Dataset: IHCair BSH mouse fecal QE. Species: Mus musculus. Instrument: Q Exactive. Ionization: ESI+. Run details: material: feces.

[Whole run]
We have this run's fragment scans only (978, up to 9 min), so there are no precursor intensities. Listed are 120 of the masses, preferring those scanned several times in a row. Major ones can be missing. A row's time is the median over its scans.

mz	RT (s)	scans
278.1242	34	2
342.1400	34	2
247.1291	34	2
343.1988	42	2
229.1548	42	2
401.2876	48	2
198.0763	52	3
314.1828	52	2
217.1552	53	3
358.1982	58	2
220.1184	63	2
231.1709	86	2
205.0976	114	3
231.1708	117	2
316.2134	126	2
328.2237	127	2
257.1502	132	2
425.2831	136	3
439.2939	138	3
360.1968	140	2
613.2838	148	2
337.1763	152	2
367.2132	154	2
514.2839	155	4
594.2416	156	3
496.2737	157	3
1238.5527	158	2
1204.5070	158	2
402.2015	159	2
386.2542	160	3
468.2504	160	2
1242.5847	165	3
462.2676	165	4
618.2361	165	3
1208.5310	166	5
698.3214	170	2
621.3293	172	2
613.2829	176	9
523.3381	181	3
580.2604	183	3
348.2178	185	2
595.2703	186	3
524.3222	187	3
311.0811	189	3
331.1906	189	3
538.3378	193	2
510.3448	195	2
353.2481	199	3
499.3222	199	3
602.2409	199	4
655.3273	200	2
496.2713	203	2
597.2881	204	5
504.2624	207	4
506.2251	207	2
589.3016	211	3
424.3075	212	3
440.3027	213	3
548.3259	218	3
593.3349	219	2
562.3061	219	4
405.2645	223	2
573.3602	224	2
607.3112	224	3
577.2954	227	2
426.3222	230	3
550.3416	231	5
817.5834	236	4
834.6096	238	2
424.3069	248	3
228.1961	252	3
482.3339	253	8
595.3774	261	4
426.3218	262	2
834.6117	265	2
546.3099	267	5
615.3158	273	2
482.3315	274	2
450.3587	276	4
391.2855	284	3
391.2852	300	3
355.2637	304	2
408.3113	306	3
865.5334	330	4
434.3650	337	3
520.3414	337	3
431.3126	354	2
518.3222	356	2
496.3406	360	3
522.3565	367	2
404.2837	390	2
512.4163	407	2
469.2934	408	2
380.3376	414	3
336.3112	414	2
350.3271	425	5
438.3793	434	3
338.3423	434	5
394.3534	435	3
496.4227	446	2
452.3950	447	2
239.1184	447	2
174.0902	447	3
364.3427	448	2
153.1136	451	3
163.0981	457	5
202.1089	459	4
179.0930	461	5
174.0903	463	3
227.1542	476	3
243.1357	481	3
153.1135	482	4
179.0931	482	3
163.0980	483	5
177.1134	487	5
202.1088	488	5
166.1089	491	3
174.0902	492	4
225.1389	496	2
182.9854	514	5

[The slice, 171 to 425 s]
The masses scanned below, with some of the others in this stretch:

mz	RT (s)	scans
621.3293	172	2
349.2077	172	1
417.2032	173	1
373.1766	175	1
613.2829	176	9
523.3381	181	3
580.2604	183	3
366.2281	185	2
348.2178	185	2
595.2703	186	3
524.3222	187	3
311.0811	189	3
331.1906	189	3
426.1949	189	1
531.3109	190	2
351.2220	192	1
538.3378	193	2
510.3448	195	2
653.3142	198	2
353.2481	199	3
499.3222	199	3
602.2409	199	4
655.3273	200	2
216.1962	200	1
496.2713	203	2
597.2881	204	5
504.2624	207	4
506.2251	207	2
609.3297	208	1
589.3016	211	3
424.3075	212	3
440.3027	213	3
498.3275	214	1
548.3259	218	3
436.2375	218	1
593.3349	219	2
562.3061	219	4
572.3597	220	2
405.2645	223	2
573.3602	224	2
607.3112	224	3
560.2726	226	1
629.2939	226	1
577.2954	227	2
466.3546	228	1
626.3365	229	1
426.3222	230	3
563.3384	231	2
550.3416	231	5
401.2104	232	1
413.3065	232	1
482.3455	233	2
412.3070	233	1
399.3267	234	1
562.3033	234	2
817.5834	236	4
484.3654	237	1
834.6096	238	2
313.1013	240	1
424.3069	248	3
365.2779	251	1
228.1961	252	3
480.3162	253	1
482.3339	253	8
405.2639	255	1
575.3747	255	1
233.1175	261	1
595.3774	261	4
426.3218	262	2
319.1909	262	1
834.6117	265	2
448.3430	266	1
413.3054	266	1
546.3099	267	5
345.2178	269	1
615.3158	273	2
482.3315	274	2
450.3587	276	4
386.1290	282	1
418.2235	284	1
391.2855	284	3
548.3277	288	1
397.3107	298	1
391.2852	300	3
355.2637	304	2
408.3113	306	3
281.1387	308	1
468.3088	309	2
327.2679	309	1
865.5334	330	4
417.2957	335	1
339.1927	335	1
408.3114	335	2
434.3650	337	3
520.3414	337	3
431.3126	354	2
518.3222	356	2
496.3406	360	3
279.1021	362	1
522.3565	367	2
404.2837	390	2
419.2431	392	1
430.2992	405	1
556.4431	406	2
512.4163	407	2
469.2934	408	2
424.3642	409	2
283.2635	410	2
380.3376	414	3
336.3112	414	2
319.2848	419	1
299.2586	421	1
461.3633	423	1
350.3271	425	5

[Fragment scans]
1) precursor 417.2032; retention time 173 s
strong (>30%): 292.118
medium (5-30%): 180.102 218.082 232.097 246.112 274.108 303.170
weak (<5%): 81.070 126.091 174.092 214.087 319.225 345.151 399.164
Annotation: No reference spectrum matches. Ranked ion formulas (unconfirmed): C22H29N2O6+ 0.22.

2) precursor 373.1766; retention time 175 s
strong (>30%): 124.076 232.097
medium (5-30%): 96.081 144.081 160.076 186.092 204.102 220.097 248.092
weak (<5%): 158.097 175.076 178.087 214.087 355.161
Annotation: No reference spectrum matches. Ranked ion formulas (unconfirmed): C20H25N2O5+ 0.67. If right, neutral C20H24N2O5, [M+H]+. If C20H25N2O5+: fragments: 248.092 C13H14NO4+, 232.097 C13H14NO3+, 220.097 C12H14NO3+, 204.102 C12H14NO2+, 186.092 C12H12NO+, 175.076 C11H11O2+, 160.076 C10H10NO+, 144.081 C10H10N+, 124.076 C7H10NO+, 96.081 C6H10N+.

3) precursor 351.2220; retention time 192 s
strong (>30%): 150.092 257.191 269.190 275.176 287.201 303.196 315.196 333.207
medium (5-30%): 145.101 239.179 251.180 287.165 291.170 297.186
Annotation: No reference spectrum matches. Formula: undetermined. By mass alone: 150.092 C9H12NO+, 145.101 C11H13+.

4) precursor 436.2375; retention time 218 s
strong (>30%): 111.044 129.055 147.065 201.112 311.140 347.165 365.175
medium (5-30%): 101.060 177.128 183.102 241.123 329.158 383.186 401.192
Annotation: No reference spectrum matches. Formula: undetermined. By mass alone: 129.055 C6H9O3+, 111.044 C6H7O2+, 101.060 C5H9O2+.

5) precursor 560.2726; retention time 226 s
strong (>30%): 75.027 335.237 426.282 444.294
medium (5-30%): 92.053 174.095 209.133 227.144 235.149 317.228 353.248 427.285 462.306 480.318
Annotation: Ion formula probably C27H46NO7S2+.
Ranked candidates for C27H45NO7S2 [M+H]+:
  CSCCNC(=O)CCC(C)C1CCC2C3C(=O)CC4CC(OS(=O)(=O)O)CCC4(C)C3CC(O)C12C (in silico), p=12%
  something else, p=88%
Peak assignments:
  462.306 C27H44NO3S+
  426.282 C24H42O4S+•
  353.248 C24H33O2+
  335.237 C24H31O+
  317.228 C24H29+
  235.149 C18H19+
  227.144 C16H19O+
  209.133 C16H17+
  174.095 C8H16NOS+
  92.053 C3H10NS+
  75.027 C3H7S+

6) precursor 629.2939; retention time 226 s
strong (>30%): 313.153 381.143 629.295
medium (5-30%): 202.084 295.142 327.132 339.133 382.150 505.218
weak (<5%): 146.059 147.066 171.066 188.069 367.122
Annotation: Ion C33H42N4NaO7+, likely [M+Na]+ of C33H42N4O7; structure open. Likely class: Tetrapyrroles and derivatives.
Peak assignments:
  629.295 C33H42N4NaO7+ precursor
  327.132 C16H20N2NaO4+
  313.153 C16H22N2NaO3+

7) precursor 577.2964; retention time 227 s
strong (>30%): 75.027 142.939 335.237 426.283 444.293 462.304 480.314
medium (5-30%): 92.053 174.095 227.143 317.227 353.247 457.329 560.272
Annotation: Ion C27H49N2O7S2+, likely [M+NH4]+ of C27H45NO7S2; structure open. Likely class: Steroids and steroid derivatives.
Ranked candidates for C27H45NO7S2 [M+NH4]+:
  CSCCNC(=O)CCC(C)C1CCC2C3C(=O)CC4CC(OS(=O)(=O)O)CCC4(C)C3CC(O)C12C (in silico), p=20%
  something else, p=80%
Peak assignments:
  560.272 C27H46NO7S2+
  480.314 C27H46NO4S+
  227.143 C16H19O+
  174.095 C8H16NOS+
  92.053 C3H10NS+
  75.027 C3H7S+

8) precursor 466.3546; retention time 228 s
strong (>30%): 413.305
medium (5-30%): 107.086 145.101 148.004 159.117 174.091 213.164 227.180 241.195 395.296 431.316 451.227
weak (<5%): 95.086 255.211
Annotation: Ion formula probably C27H48NO5+. A better scan would help confirm this.
Ranked candidates for C27H44O5 [M+NH4]+:
  CC(=CCCC(C)C1CCC2C3C(O)CC4CC(O)CCC4(C)C3CC(O)C12C)C(=O)O, p=10%
  CC(CCC(O)C(C)C(=O)O)C1CCC2C3C(O)C=C4CC(O)CCC4(C)C3CCC12C, p=5%
  something else, p=85%
Peak assignments:
  431.316 C27H43O4+
  413.305 C27H41O3+
  395.296 C27H39O2+
  255.211 C19H27+
  241.195 C18H25+
  227.180 C17H23+
  213.164 C16H21+
  174.091 C11H12NO+
  159.117 C12H15+
  145.101 C11H13+
  107.086 C8H11+
  95.086 C7H11+

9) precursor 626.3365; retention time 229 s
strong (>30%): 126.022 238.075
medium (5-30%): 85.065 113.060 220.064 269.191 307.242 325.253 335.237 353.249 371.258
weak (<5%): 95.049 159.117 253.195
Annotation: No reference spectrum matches. Formula: undetermined. By mass alone: 113.060 C6H9O2+, 85.065 C5H9O+.

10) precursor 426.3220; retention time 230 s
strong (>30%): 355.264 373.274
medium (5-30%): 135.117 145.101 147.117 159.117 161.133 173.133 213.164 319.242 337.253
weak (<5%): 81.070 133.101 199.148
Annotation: Likely Muricholic acid, CC(CCC(=O)O)C1CCC2C3C(O)C(O)C4CC(O)CCC4(C)C3CCC12C (C24H40O5, [M+NH4]+). Likely class: Steroids and steroid derivatives.
Ranked candidates for C24H40O5 [M+NH4]+:
  Muricholic acid, CC(CCC(=O)O)C1CCC2C3C(O)C(O)C4CC(O)CCC4(C)C3CCC12C, p=73%
  CC(CCC(=O)O)C1CCC2C3C(O)CC4CC(O)CCC4(C)C3C(O)CC12C, p=5%
  something else, p=22%
Peak assignments:
  373.274 C24H37O3+
  355.264 C24H35O2+
  337.253 C24H33O+
  213.164 C16H21+
  199.148 C15H19+
  173.133 C13H17+
  161.133 C12H17+
  159.117 C12H15+
  147.117 C11H15+
  145.101 C11H13+
  135.117 C10H15+
  133.101 C10H13+
  81.070 C6H9+

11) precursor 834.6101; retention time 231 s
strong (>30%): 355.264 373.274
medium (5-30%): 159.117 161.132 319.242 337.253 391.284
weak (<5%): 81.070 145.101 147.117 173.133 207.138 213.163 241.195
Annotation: Ion formula probably C48H84NO10+.
Peak assignments:
  391.284 C24H39O4+
  373.274 C24H37O3+
  355.264 C24H35O2+
  337.253 C24H33O+
  319.242 C24H31+
  173.133 C13H17+
  161.132 C12H17+
  159.117 C12H15+
  147.117 C11H15+

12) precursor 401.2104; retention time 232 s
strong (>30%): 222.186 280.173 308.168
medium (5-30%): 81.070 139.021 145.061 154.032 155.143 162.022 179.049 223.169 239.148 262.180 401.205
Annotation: Ion C19H33N2O5S+, likely [M+H]+ of C19H32N2O5S; structure open. Likely class: Carboxylic acids and derivatives.
Peak assignments:
  308.168 C17H26NO2S+
  280.173 C16H26NOS+
  262.180 C16H24NO2+
  239.148 C14H23OS+
  223.169 C14H23O2+
  222.186 C14H24NO+
  162.022 C5H8NO3S+
  155.143 C10H19O+
  154.032 C7H8NOS+
  145.061 C5H9N2O3+
  139.021 C7H7OS+
  81.070 C6H9+

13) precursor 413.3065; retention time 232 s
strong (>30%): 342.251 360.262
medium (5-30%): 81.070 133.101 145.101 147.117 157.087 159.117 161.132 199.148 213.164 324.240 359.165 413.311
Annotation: The ion is C27H41O3+. A better scan would help confirm this. Some main peaks are unassigned, so the spectrum may be mixed.

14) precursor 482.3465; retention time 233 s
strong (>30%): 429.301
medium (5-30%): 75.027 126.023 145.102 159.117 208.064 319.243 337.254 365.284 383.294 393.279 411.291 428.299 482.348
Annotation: Ion C27H48NO6+, likely [M+NH4]+ of C27H44O6; structure open. Likely class: Steroids and steroid derivatives.
Peak assignments:
  482.348 C27H48NO6+ precursor
  429.301 C27H41O4+
  411.291 C27H39O3+
  393.279 C27H37O2+
  383.294 C26H39O2+
  365.284 C26H37O+
  337.254 C24H33O+
  319.243 C24H31+
  159.117 C12H15+
  145.102 C11H13+

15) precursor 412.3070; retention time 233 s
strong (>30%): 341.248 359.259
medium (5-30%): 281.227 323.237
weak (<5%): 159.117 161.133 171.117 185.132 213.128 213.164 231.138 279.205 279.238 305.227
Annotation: Tentatively Norcholic acid, CC(CC(=O)O)C1CCC2C3C(O)CC4CC(O)CCC4(C)C3CC(O)C12C (C23H38O5, [M+NH4]+). Likely class: Steroids and steroid derivatives.
Ranked candidates for C23H38O5 [M+NH4]+:
  Norcholic acid, CC(CC(=O)O)C1CCC2C3C(O)CC4CC(O)CCC4(C)C3CC(O)C12C, p=53%
  CC(CCC(=O)O)C1CCC2C1C(O)CC1C2C(O)CC2CC(O)CCC21C, p=8%
  CC(CCC(=O)O)C1CCC2C3C(O)CC4CC(O)CCC4C3CC(O)C12C, p=5%
  Noravicholic acid, CC(CC(=O)O)C1C(O)CC2C3C(O)CC4CC(O)CCC4(C)C3CCC21C, p=4%
  CC(CCC(=O)O)C1C(O)CC2C1CCC1C2C(O)CC2CC(O)CCC21C, p=4%
  something else, p=26%
Peak assignments:
  359.259 C23H35O3+
  341.248 C23H33O2+
  323.237 C23H31O+
  281.227 C21H29+
  213.164 C16H21+
  213.128 C15H17O+

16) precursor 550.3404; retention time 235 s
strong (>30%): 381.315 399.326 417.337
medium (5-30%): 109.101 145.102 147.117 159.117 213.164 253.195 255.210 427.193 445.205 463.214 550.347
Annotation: Ion C27H52NO8S+, likely [M+NH4]+ of C27H48O8S; structure open.

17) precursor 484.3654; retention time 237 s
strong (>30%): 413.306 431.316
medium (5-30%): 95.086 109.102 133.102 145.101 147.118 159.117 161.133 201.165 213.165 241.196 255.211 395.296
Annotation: Ion C27H50NO6+, likely [M+NH4]+ of C27H46O6; structure open. Likely class: Steroids and steroid derivatives.
Ranked candidates for C27H46O6 [M+NH4]+:
  CC(CCC(O)C(C)C(=O)O)C1CCC2C3C(O)CC4CC(O)CCC4(C)C3CC(O)C12C, p=9%
  CC(CCCC(CO)C(=O)O)C1CCC2C3C(O)CC4CC(O)CCC4(C)C3CC(O)C12C, p=8%
  CC(CCCC(C)C1CCC2C3C(O)CC4CC(O)CC(O)C4(C)C3CC(O)C12C)C(=O)O, p=3%
  something else, p=80%
Peak assignments:
  431.316 C27H43O4+
  413.306 C27H41O3+
  395.296 C27H39O2+
  255.211 C19H27+
  241.196 C18H25+
  213.165 C16H21+
  201.165 C15H21+
  161.133 C12H17+
  159.117 C12H15+
  147.118 C11H15+
  145.101 C11H13+
  133.102 C10H13+
  109.102 C8H13+
  95.086 C7H11+

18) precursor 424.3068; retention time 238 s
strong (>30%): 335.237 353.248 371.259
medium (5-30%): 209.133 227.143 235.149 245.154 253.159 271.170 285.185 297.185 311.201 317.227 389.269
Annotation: Tentatively 7-Ketodeoxycholic acid, CC(CCC(=O)O)C1CCC2C3C(=O)CC4CC(O)CCC4(C)C3CC(O)C12C (C24H38O5, [M+NH4]+). Likely class: Steroids and steroid derivatives.
Ranked candidates for C24H38O5 [M+NH4]+:
  7-Ketodeoxycholic acid, CC(CCC(=O)O)C1CCC2C3C(=O)CC4CC(O)CCC4(C)C3CC(O)C12C, p=66%
  something else, p=34%
Peak assignments:
  389.269 C24H37O4+
  371.259 C24H35O3+
  353.248 C24H33O2+
  335.237 C24H31O+
  311.201 C21H27O2+
  227.143 C16H19O+
  209.133 C16H17+

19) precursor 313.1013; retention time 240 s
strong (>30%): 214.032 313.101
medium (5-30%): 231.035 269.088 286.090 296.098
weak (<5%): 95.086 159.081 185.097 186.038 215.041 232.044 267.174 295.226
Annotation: Ion formula probably C17H17N2O2S+.
Peak assignments:
  313.101 C17H17N2O2S+ precursor
  296.098 C17H16N2OS+•
  286.090 C16H16NO2S+
  214.032 C12H8NOS+

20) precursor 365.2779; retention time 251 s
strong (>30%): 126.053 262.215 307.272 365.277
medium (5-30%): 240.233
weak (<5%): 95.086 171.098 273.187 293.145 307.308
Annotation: Lauramidopropyl betaine, CCCCCCCCCCCC(=O)NCCC[N+](C)(C)CC(=O)[O-] or a close isomer (C19H38N2O3, [M+Na]+). Likely class: Carboxylic acids and derivatives.
Peak assignments:
  365.277 C19H38N2NaO3+ precursor
  307.272 C17H36N2NaO+
  262.215 C15H29NNaO+
  240.233 C15H30NO+
  126.053 C4H9NNaO2+

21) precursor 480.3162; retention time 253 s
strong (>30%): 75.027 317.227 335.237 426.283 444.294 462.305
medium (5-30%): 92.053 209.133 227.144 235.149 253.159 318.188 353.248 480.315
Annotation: Ion C27H46NO4S+, likely [M+H]+ of C27H45NO4S; structure open. Likely class: Steroids and steroid derivatives.
Ranked candidates for C27H45NO4S [M+H]+:
  CSCCNC(=O)CCC(C)C1CCC2C3C(O)CC4CC(O)CCC4(C)C3CC(=O)C12C (in silico), p=14%
  something else, p=86%
Peak assignments:
  480.315 C27H46NO4S+ precursor
  462.305 C27H44NO3S+
  444.294 C27H42NO2S+
  426.283 C27H40NOS+
  353.248 C24H33O2+
  335.237 C24H31O+
  318.188 C19H28NOS+
  317.227 C24H29+
  253.159 C18H21O+
  235.149 C18H19+
  227.144 C16H19O+
  209.133 C16H17+
  92.053 C3H10NS+
  75.027 C3H7S+

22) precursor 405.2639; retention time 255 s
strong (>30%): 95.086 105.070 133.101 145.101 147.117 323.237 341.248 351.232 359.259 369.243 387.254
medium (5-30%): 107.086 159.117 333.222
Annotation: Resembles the [M+H]+ spectrum of a known compound (CC(CCC(=O)O)C1CCC2C3C(=O)C(O)C4CC(O)CCC4(C)C3CCC12C, m/z 407.2792); the precursor differs by -H2. So [M+H]+ of C24H36O5. The formula is firmer than the structure.
Peak assignments:
  387.254 C24H35O4+
  369.243 C24H33O3+
  351.232 C24H31O2+
  341.248 C23H33O2+
  333.222 C24H29O+
  323.237 C23H31O+
  159.117 C12H15+
  147.117 C11H15+
  145.101 C11H13+
  133.101 C10H13+
  107.086 C8H11+
  105.070 C8H9+
  95.086 C7H11+

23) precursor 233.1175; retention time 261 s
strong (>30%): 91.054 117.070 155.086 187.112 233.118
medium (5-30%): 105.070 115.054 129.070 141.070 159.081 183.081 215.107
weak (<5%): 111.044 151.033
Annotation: Neutral formula C14H16O3 ([M+H]+); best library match Dihydrokavain, SMILES COC1=CC(=O)OC(CCc2ccccc2)C1. Compound class: Phenylpropanoids and polyketides > Kavalactones.
Peak assignments:
  233.118 C14H17O3+ precursor
  215.107 C14H15O2+
  187.112 C13H15O+
  183.081 C13H11O+
  159.081 C11H11O+
  155.086 C12H11+
  141.070 C11H9+
  129.070 C10H9+
  117.070 C9H9+
  115.054 C9H7+
  111.044 C6H7O2+
  105.070 C8H9+ (*CCc1ccccc1)
  91.054 C7H7+ benzyl/tropylium

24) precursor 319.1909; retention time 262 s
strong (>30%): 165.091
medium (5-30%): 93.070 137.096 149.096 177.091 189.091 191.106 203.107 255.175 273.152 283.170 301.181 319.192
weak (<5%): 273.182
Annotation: The ion is C19H27O4+.
Peak assignments:
  319.192 C19H27O4+ precursor
  301.181 C19H25O3+
  283.170 C19H23O2+
  255.175 C18H23O+
  203.107 C13H15O2+
  191.106 C12H15O2+
  189.091 C12H13O2+
  177.091 C11H13O2+
  165.091 C10H13O2+
  149.096 C10H13O+
  137.096 C9H13O+
  93.070 C7H9+

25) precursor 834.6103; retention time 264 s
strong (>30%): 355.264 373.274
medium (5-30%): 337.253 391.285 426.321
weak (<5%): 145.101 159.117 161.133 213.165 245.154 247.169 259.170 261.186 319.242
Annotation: The ion is C48H84NO10+.
Peak assignments:
  426.321 C24H44NO5+
  391.285 C24H39O4+
  373.274 C24H37O3+
  355.264 C24H35O2+
  337.253 C24H33O+
  319.242 C24H31+
  245.154 C16H21O2+
  213.165 C16H21+

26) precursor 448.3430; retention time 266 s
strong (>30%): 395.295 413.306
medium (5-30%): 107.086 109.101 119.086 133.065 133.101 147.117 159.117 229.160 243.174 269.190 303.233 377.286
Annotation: The ion is C27H46NO4+. Likely class: Steroids and steroid derivatives.
Peak assignments:
  413.306 C27H41O3+
  395.295 C27H39O2+
  377.286 C27H37O+
  303.233 C20H31O2+
  243.174 C17H23O+
  229.160 C16H21O+
  159.117 C12H15+
  147.117 C11H15+
  133.101 C10H13+
  133.065 C9H9O+
  119.086 C9H11+
  109.101 C8H13+
  107.086 C8H11+

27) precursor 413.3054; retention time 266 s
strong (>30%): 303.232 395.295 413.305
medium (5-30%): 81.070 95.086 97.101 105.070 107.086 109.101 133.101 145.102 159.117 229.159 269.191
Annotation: The ion is C27H41O3+. Likely class: Steroids and steroid derivatives.
Peak assignments:
  413.305 C27H41O3+ precursor
  395.295 C27H39O2+
  303.232 C20H31O2+
  269.191 C19H25O+
  229.159 C16H21O+
  159.117 C12H15+
  145.102 C11H13+
  133.101 C10H13+
  109.101 C8H13+
  107.086 C8H11+
  105.070 C8H9+
  97.101 C7H13+
  95.086 C7H11+
  81.070 C6H9+

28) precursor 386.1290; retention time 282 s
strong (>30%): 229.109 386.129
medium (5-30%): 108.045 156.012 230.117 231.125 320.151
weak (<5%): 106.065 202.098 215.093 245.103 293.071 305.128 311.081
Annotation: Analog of Sulfapyrazole (Cc1cc(NS(=O)(=O)c2ccc(N)cc2)n(-c2ccccc2)n1); mass difference +57.0215, +C2H3NO. That gives C18H19N5O3S ([M+H]+). The scaffold is a hypothesis.
Peak assignments:
  386.129 C18H20N5O3S+ precursor
  293.071 C12H13N4O3S+
  231.125 C12H15N4O+
  230.117 C12H14N4O+•
  229.109 C12H13N4O+
  215.093 C11H11N4O+
  202.098 C11H12N3O+
  156.012 C6H6NO2S+
  108.045 C6H6NO+
  106.065 C7H8N+

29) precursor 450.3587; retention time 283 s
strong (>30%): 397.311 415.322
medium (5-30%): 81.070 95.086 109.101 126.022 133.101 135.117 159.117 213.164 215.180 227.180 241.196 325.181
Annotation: Ion C27H48NO4+, likely [M+NH4]+ of C27H44O4; structure open. Likely class: Steroids and steroid derivatives.
Peak assignments:
  415.322 C27H43O3+
  397.311 C27H41O2+
  241.196 C18H25+
  227.180 C17H23+
  215.180 C16H23+
  213.164 C16H21+
  159.117 C12H15+
  135.117 C10H15+
  133.101 C10H13+
  109.101 C8H13+
  95.086 C7H11+
  81.070 C6H9+

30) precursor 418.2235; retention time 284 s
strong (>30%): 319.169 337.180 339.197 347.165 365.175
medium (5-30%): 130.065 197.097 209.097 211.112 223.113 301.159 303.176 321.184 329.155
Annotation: Ion C23H32NO6+, likely [M+NH4]+ of C23H28O6; structure open.
Peak assignments:
  365.175 C23H25O4+
  347.165 C23H23O3+
  339.197 C22H27O3+
  337.180 C22H25O3+
  329.155 C23H21O2+
  321.184 C22H25O2+
  319.169 C22H23O2+
  303.176 C22H23O+
  301.159 C22H21O+
  223.113 C16H15O+
  211.112 C15H15O+
  209.097 C15H13O+
  197.097 C14H13O+

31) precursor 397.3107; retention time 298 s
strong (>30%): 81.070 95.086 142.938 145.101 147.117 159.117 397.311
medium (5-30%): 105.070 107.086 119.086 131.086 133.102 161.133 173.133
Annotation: The ion is C27H41O2+. Likely class: Steroids and steroid derivatives.
Ranked candidates:
  3beta,7alpha-Dihydroxy-5-cholestenoate, CC(CCCC(C)C1CCC2C3C(O)C=C4CC(O)CCC4(C)C3CCC12C)C(=O)O as [M+H-2H2O]+, p=22%
  CC(CCCC(C)C1CCC2C3C=CC4=CC(O)CCC4(C)C3CCC12C)C(=O)O as [M+H-H2O]+, p=4%
  3beta,4beta-dihydroxycholest-5-en-26-oate, CC(CCCC(C)C1CCC2C3CC=C4C(O)C(O)CCC4(C)C3CCC12C)C(=O)O as [M+H-2H2O]+, p=4%
  something else, p=70%
Peak assignments:
  397.311 C27H41O2+ precursor
  173.133 C13H17+
  161.133 C12H17+
  159.117 C12H15+
  147.117 C11H15+
  145.101 C11H13+
  133.102 C10H13+
  131.086 C10H11+
  119.086 C9H11+
  107.086 C8H11+
  105.070 C8H9+
  95.086 C7H11+
  81.070 C6H9+

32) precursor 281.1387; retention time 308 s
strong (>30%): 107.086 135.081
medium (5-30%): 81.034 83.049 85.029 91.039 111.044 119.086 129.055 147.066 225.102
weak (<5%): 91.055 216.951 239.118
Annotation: The ion is C15H21O5+.
Ranked candidates for C15H22O6 [M+H-H2O]+:
  Cc1ccc(C2OC(CO)C(O)C(C(O)CO)O2)cc1C, p=9%
  Cc1ccc(C2OCC(O)C(C(O)C(O)CO)O2)c(C)c1, p=5%
  something else, p=86%
Peak assignments:
  147.066 C6H11O4+
  135.081 C9H11O+
  129.055 C6H9O3+
  119.086 C9H11+
  111.044 C6H7O2+
  107.086 C8H11+
  91.039 C3H7O3+
  85.029 C4H5O2+
  83.049 C5H7O+
  81.034 C5H5O+

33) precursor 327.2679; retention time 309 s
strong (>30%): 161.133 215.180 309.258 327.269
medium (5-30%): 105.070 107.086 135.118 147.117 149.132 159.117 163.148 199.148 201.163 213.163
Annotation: The ion is C23H35O+. Likely class: Steroids and steroid derivatives.
Peak assignments:
  327.269 C23H35O+ precursor
  309.258 C23H33+
  215.180 C16H23+
  213.163 C16H21+
  201.163 C15H21+
  199.148 C15H19+
  163.148 C12H19+
  161.133 C12H17+
  159.117 C12H15+
  149.132 C11H17+
  147.117 C11H15+
  135.118 C10H15+
  107.086 C8H11+
  105.070 C8H9+

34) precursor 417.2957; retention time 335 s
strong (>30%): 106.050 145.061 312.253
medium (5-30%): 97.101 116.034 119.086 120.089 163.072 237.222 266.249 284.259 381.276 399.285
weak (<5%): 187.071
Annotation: Ion C21H41N2O6+, likely [M+H]+ of C21H40N2O6; structure open. Likely class: Carboxylic acids and derivatives.
Ranked candidates for C21H40N2O6 [M+H]+:
  CCCCCCCCCCCCCC(O)CC(=O)NCC(=O)NC(CO)C(=O)O (in silico), p=15%
  CC(C)CCCCCCCCCCC(O)CC(=O)NCC(=O)NC(CO)C(=O)O (in silico), p=6%
  something else, p=79%
Peak assignments:
  399.285 C21H39N2O5+
  381.276 C21H37N2O4+
  312.253 C18H34NO3+
  284.259 C17H34NO2+
  266.249 C17H32NO+
  237.222 C16H29O+
  187.071 C7H11N2O4+
  163.072 C5H11N2O4+
  145.061 C5H9N2O3+
  119.086 C9H11+
  116.034 C4H6NO3+
  106.050 C3H8NO3+
  97.101 C7H13+

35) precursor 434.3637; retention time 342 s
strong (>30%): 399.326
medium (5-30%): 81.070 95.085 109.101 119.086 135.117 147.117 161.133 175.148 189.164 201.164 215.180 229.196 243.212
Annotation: The ion is C27H48NO3+. Likely class: Steroids and steroid derivatives.
Peak assignments:
  399.326 C27H43O2+
  243.212 C18H27+
  229.196 C17H25+
  215.180 C16H23+
  201.164 C15H21+
  189.164 C14H21+
  175.148 C13H19+
  161.133 C12H17+
  147.117 C11H15+
  135.117 C10H15+
  119.086 C9H11+
  109.101 C8H13+
  95.085 C7H11+
  81.070 C6H9+

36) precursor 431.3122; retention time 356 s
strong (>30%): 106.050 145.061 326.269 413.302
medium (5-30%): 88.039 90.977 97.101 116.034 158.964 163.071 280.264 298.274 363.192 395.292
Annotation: Ion C22H43N2O6+, likely [M+H]+ of C22H42N2O6; structure open. Likely class: Carboxylic acids and derivatives.
Peak assignments:
  413.302 C22H41N2O5+
  395.292 C22H39N2O4+
  326.269 C19H36NO3+
  298.274 C18H36NO2+
  280.264 C18H34NO+
  163.071 C5H11N2O4+
  145.061 C5H9N2O3+
  116.034 C4H6NO3+
  106.050 C3H8NO3+
  97.101 C7H13+
  88.039 C3H6NO2+

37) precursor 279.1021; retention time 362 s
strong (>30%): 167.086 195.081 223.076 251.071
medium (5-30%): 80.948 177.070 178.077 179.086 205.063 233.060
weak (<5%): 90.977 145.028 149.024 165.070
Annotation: The ion is C18H15O3+.
Peak assignments:
  251.071 C16H11O3+
  233.060 C16H9O2+
  223.076 C15H11O2+
  195.081 C14H11O+
  179.086 C14H11+
  177.070 C14H9+
  167.086 C13H11+

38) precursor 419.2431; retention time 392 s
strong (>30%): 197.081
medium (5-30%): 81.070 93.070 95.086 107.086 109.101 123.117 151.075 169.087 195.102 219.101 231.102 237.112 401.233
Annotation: The ion is C24H35O6+. Likely class: Prenol lipids.
Peak assignments:
  401.233 C24H33O5+
  237.112 C13H17O4+
  231.102 C14H15O3+
  219.101 C13H15O3+
  197.081 C10H13O4+
  195.102 C11H15O3+
  151.075 C9H11O2+
  123.117 C9H15+
  109.101 C8H13+
  107.086 C8H11+
  95.086 C7H11+
  93.070 C7H9+
  81.070 C6H9+

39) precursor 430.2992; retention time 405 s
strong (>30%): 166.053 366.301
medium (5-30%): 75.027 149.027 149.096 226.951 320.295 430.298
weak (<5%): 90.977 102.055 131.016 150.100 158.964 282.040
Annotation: Ion C23H44NO4S+, likely [M+H]+ of C23H43NO4S; structure open. Likely class: Carboxylic acids and derivatives.
Peak assignments:
  430.298 C23H44NO4S+ precursor
  366.301 C22H40NO3+
  320.295 C21H38NO+
  166.053 C5H12NO3S+
  149.096 C10H13O+
  149.027 C5H9O3S+
  75.027 C3H7S+

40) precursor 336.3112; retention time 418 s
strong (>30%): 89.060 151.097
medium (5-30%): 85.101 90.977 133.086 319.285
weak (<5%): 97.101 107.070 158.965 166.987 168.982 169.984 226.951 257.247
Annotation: [M+NH4]+ of C18H38O4; probably Triethylene Glycol Monododecyl Ether, CCCCCCCCCCCCOCCOCCOCCO or a near isomer. Likely class: Organooxygen compounds.
Peak assignments:
  319.285 C18H39O4+
  151.097 C6H15O4+
  107.070 C4H11O3+
  85.101 C6H13+

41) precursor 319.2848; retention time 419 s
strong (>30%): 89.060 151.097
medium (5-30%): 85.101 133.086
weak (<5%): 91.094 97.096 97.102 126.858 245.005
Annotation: Elutes with scan 40, and together they fit one molecule, C18H38O4, as [M+NH4]+ there and [M+H]+ here. Formula C18H38O4, ion [M+H]+. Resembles Triethylene Glycol Monododecyl Ether (CCCCCCCCCCCCOCCOCCOCCO) but not peak for peak; possibly an isomer. Chain isomers are possible.
Peak assignments:
  151.097 C6H15O4+
  97.102 C7H13+
  85.101 C6H13+

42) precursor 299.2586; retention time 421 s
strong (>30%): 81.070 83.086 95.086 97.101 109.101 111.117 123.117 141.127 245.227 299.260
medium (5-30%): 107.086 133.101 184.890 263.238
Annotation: The ion is C18H35O3+.
Peak assignments:
  299.260 C18H35O3+ precursor
  263.238 C18H31O+
  245.227 C18H29+
  141.127 C9H17O+
  133.101 C10H13+
  123.117 C9H15+
  111.117 C8H15+
  109.101 C8H13+
  107.086 C8H11+
  97.101 C7H13+
  95.086 C7H11+
  83.086 C6H11+
  81.070 C6H9+

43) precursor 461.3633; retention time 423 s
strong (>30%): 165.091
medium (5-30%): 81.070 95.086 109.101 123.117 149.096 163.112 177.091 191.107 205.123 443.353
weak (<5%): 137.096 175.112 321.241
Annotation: The ion is C29H49O4+. Likely class: Prenol lipids.
Peak assignments:
  443.353 C29H47O3+
  205.123 C13H17O2+
  191.107 C12H15O2+
  177.091 C11H13O2+
  175.112 C12H15O+
  165.091 C10H13O2+
  163.112 C11H15O+
  149.096 C10H13O+
  137.096 C9H13O+
  123.117 C9H15+
  109.101 C8H13+
  95.086 C7H11+
  81.070 C6H9+

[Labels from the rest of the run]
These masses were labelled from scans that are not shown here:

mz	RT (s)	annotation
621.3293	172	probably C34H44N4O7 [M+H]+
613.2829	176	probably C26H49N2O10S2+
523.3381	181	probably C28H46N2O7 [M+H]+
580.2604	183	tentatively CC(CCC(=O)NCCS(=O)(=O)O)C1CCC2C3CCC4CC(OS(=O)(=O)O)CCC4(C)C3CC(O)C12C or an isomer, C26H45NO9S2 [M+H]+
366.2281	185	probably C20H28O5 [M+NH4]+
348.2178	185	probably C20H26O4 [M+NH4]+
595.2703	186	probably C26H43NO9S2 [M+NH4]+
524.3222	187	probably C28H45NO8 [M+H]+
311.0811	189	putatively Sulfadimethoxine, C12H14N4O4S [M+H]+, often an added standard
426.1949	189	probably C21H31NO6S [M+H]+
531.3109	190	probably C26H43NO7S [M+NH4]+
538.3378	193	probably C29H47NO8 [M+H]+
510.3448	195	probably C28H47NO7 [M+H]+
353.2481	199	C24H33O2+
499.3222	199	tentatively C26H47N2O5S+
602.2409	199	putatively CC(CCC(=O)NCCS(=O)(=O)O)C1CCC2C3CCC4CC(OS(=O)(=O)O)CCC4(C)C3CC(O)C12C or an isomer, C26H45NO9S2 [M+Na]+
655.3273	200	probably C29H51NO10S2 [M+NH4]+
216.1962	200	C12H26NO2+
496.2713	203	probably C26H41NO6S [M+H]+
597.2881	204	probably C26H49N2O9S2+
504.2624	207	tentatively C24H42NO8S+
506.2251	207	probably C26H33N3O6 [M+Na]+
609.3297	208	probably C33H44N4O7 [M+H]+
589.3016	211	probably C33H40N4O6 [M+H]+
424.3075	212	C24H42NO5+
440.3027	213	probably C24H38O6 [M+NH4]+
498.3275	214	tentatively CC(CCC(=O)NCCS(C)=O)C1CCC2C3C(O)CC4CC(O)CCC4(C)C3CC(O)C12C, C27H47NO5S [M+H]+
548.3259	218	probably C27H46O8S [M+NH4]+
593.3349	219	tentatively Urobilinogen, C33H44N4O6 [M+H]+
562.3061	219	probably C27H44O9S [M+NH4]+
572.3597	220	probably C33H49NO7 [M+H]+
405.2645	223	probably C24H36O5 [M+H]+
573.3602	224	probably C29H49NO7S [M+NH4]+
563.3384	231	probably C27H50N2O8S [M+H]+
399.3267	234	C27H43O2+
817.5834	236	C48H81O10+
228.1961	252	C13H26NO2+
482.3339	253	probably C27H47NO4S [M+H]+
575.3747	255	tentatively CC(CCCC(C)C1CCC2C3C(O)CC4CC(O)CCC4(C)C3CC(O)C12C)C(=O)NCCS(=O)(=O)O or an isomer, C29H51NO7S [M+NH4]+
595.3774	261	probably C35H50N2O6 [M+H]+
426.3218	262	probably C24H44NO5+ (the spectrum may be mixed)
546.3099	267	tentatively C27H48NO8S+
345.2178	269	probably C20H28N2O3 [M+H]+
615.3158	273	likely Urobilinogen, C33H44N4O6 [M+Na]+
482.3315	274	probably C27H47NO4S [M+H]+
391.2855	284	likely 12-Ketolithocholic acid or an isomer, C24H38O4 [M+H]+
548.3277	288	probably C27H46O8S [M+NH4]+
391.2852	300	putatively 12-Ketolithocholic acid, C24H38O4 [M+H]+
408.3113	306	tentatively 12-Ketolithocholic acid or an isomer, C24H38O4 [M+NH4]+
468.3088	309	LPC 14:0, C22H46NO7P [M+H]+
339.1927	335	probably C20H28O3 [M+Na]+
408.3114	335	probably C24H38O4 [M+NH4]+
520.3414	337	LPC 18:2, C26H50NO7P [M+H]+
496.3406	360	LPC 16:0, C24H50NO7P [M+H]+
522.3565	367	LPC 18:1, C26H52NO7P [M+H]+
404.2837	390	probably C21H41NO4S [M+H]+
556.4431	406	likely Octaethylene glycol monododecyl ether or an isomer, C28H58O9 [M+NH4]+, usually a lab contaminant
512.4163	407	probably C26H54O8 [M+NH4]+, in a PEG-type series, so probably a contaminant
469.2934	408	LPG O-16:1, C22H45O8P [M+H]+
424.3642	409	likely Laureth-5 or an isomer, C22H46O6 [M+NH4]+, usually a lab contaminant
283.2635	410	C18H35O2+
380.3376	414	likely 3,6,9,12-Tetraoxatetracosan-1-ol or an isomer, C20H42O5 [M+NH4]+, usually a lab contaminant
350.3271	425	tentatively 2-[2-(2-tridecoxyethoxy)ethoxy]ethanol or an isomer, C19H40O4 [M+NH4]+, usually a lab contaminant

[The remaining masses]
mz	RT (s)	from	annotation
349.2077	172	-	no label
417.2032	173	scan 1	no label
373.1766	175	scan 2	no label
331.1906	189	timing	probably [M+H-H2O]+ of the molecule that gives 366.2281 (C20H28O5)
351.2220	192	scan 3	no label
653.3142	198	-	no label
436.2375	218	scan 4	no label
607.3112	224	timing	probably [M+H]+ of the molecule that gives 629.2939 (C33H42N4O7)
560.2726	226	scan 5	tentatively C27H46NO7S2+
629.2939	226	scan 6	probably C33H42N4O7 [M+Na]+
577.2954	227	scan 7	probably C27H45NO7S2 [M+NH4]+
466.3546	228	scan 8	tentatively C27H48NO5+
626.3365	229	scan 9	no label
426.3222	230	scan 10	likely Muricholic acid, C24H40O5 [M+NH4]+
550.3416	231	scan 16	probably C27H48O8S [M+NH4]+
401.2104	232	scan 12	probably C19H32N2O5S [M+H]+
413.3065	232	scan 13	probably C27H41O3+ (the spectrum may be mixed)
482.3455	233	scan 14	probably C27H44O6 [M+NH4]+
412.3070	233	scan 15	tentatively Norcholic acid, C23H38O5 [M+NH4]+
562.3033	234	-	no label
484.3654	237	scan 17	probably C27H46O6 [M+NH4]+
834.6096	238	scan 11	tentatively C48H84NO10+
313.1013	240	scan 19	tentatively C17H17N2O2S+
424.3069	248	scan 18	tentatively 7-Ketodeoxycholic acid, C24H38O5 [M+NH4]+
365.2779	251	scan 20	Lauramidopropyl betaine or an isomer, C19H38N2O3 [M+Na]+, usually a lab contaminant
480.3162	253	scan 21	probably C27H45NO4S [M+H]+
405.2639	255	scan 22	probably C24H36O5 [M+H]+
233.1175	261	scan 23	putatively Dihydrokavain, C14H16O3 [M+H]+
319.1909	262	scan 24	C19H27O4+
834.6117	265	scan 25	C48H84NO10+
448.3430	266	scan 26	C27H46NO4+
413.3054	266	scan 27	C27H41O3+
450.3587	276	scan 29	probably C27H44O4 [M+NH4]+
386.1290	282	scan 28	probably C18H19N5O3S [M+H]+
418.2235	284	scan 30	probably C23H28O6 [M+NH4]+
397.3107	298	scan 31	C27H41O2+
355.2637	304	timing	probably [M+H-2H2O]+ of the molecule that gives 391.2852 (putatively 12-Ketolithocholic acid)
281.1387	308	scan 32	C15H21O5+
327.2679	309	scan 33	C23H35O+
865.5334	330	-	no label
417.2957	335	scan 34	probably C21H40N2O6 [M+H]+
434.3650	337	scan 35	C27H48NO3+
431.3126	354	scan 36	probably C22H42N2O6 [M+H]+
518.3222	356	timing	probably [M+Na]+ of the molecule that gives 496.3406 (LPC 16:0)
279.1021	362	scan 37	C18H15O3+
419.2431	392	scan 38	C24H35O6+
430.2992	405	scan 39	probably C23H43NO4S [M+H]+
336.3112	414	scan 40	likely Triethylene Glycol Monododecyl Ether or an isomer, C18H38O4 [M+NH4]+, usually a lab contaminant
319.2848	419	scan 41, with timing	probably [M+H]+ of the molecule that gives 336.3112 (likely Triethylene Glycol Monododecyl Ether or an isomer), usually a lab contaminant
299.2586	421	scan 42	C18H35O3+
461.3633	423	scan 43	C29H49O4+

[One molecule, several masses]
- At 185 s, 2 masses probably come from one molecule, C20H28O5: 366.2281 [M+NH4]+ and 331.1906 [M+H-H2O]+.
- At 226 s, 2 masses probably come from one molecule, C33H42N4O7: 629.2939 [M+Na]+ and 607.3112 [M+H]+.
- At 300 s, 2 masses probably come from one molecule, putatively 12-Ketolithocholic acid (C24H38O4): 391.2852 [M+H]+ and 355.2637 [M+H-2H2O]+.
- At 360 s, 2 masses probably come from one molecule, LPC 16:0 (C24H50NO7P): 496.3406 [M+H]+ and 518.3222 [M+Na]+.
- At 414 s, 2 masses probably come from one molecule, likely Triethylene Glycol Monododecyl Ether or an isomer (C18H38O4), usually a lab contaminant: 336.3112 [M+NH4]+ and 319.2848 [M+H]+.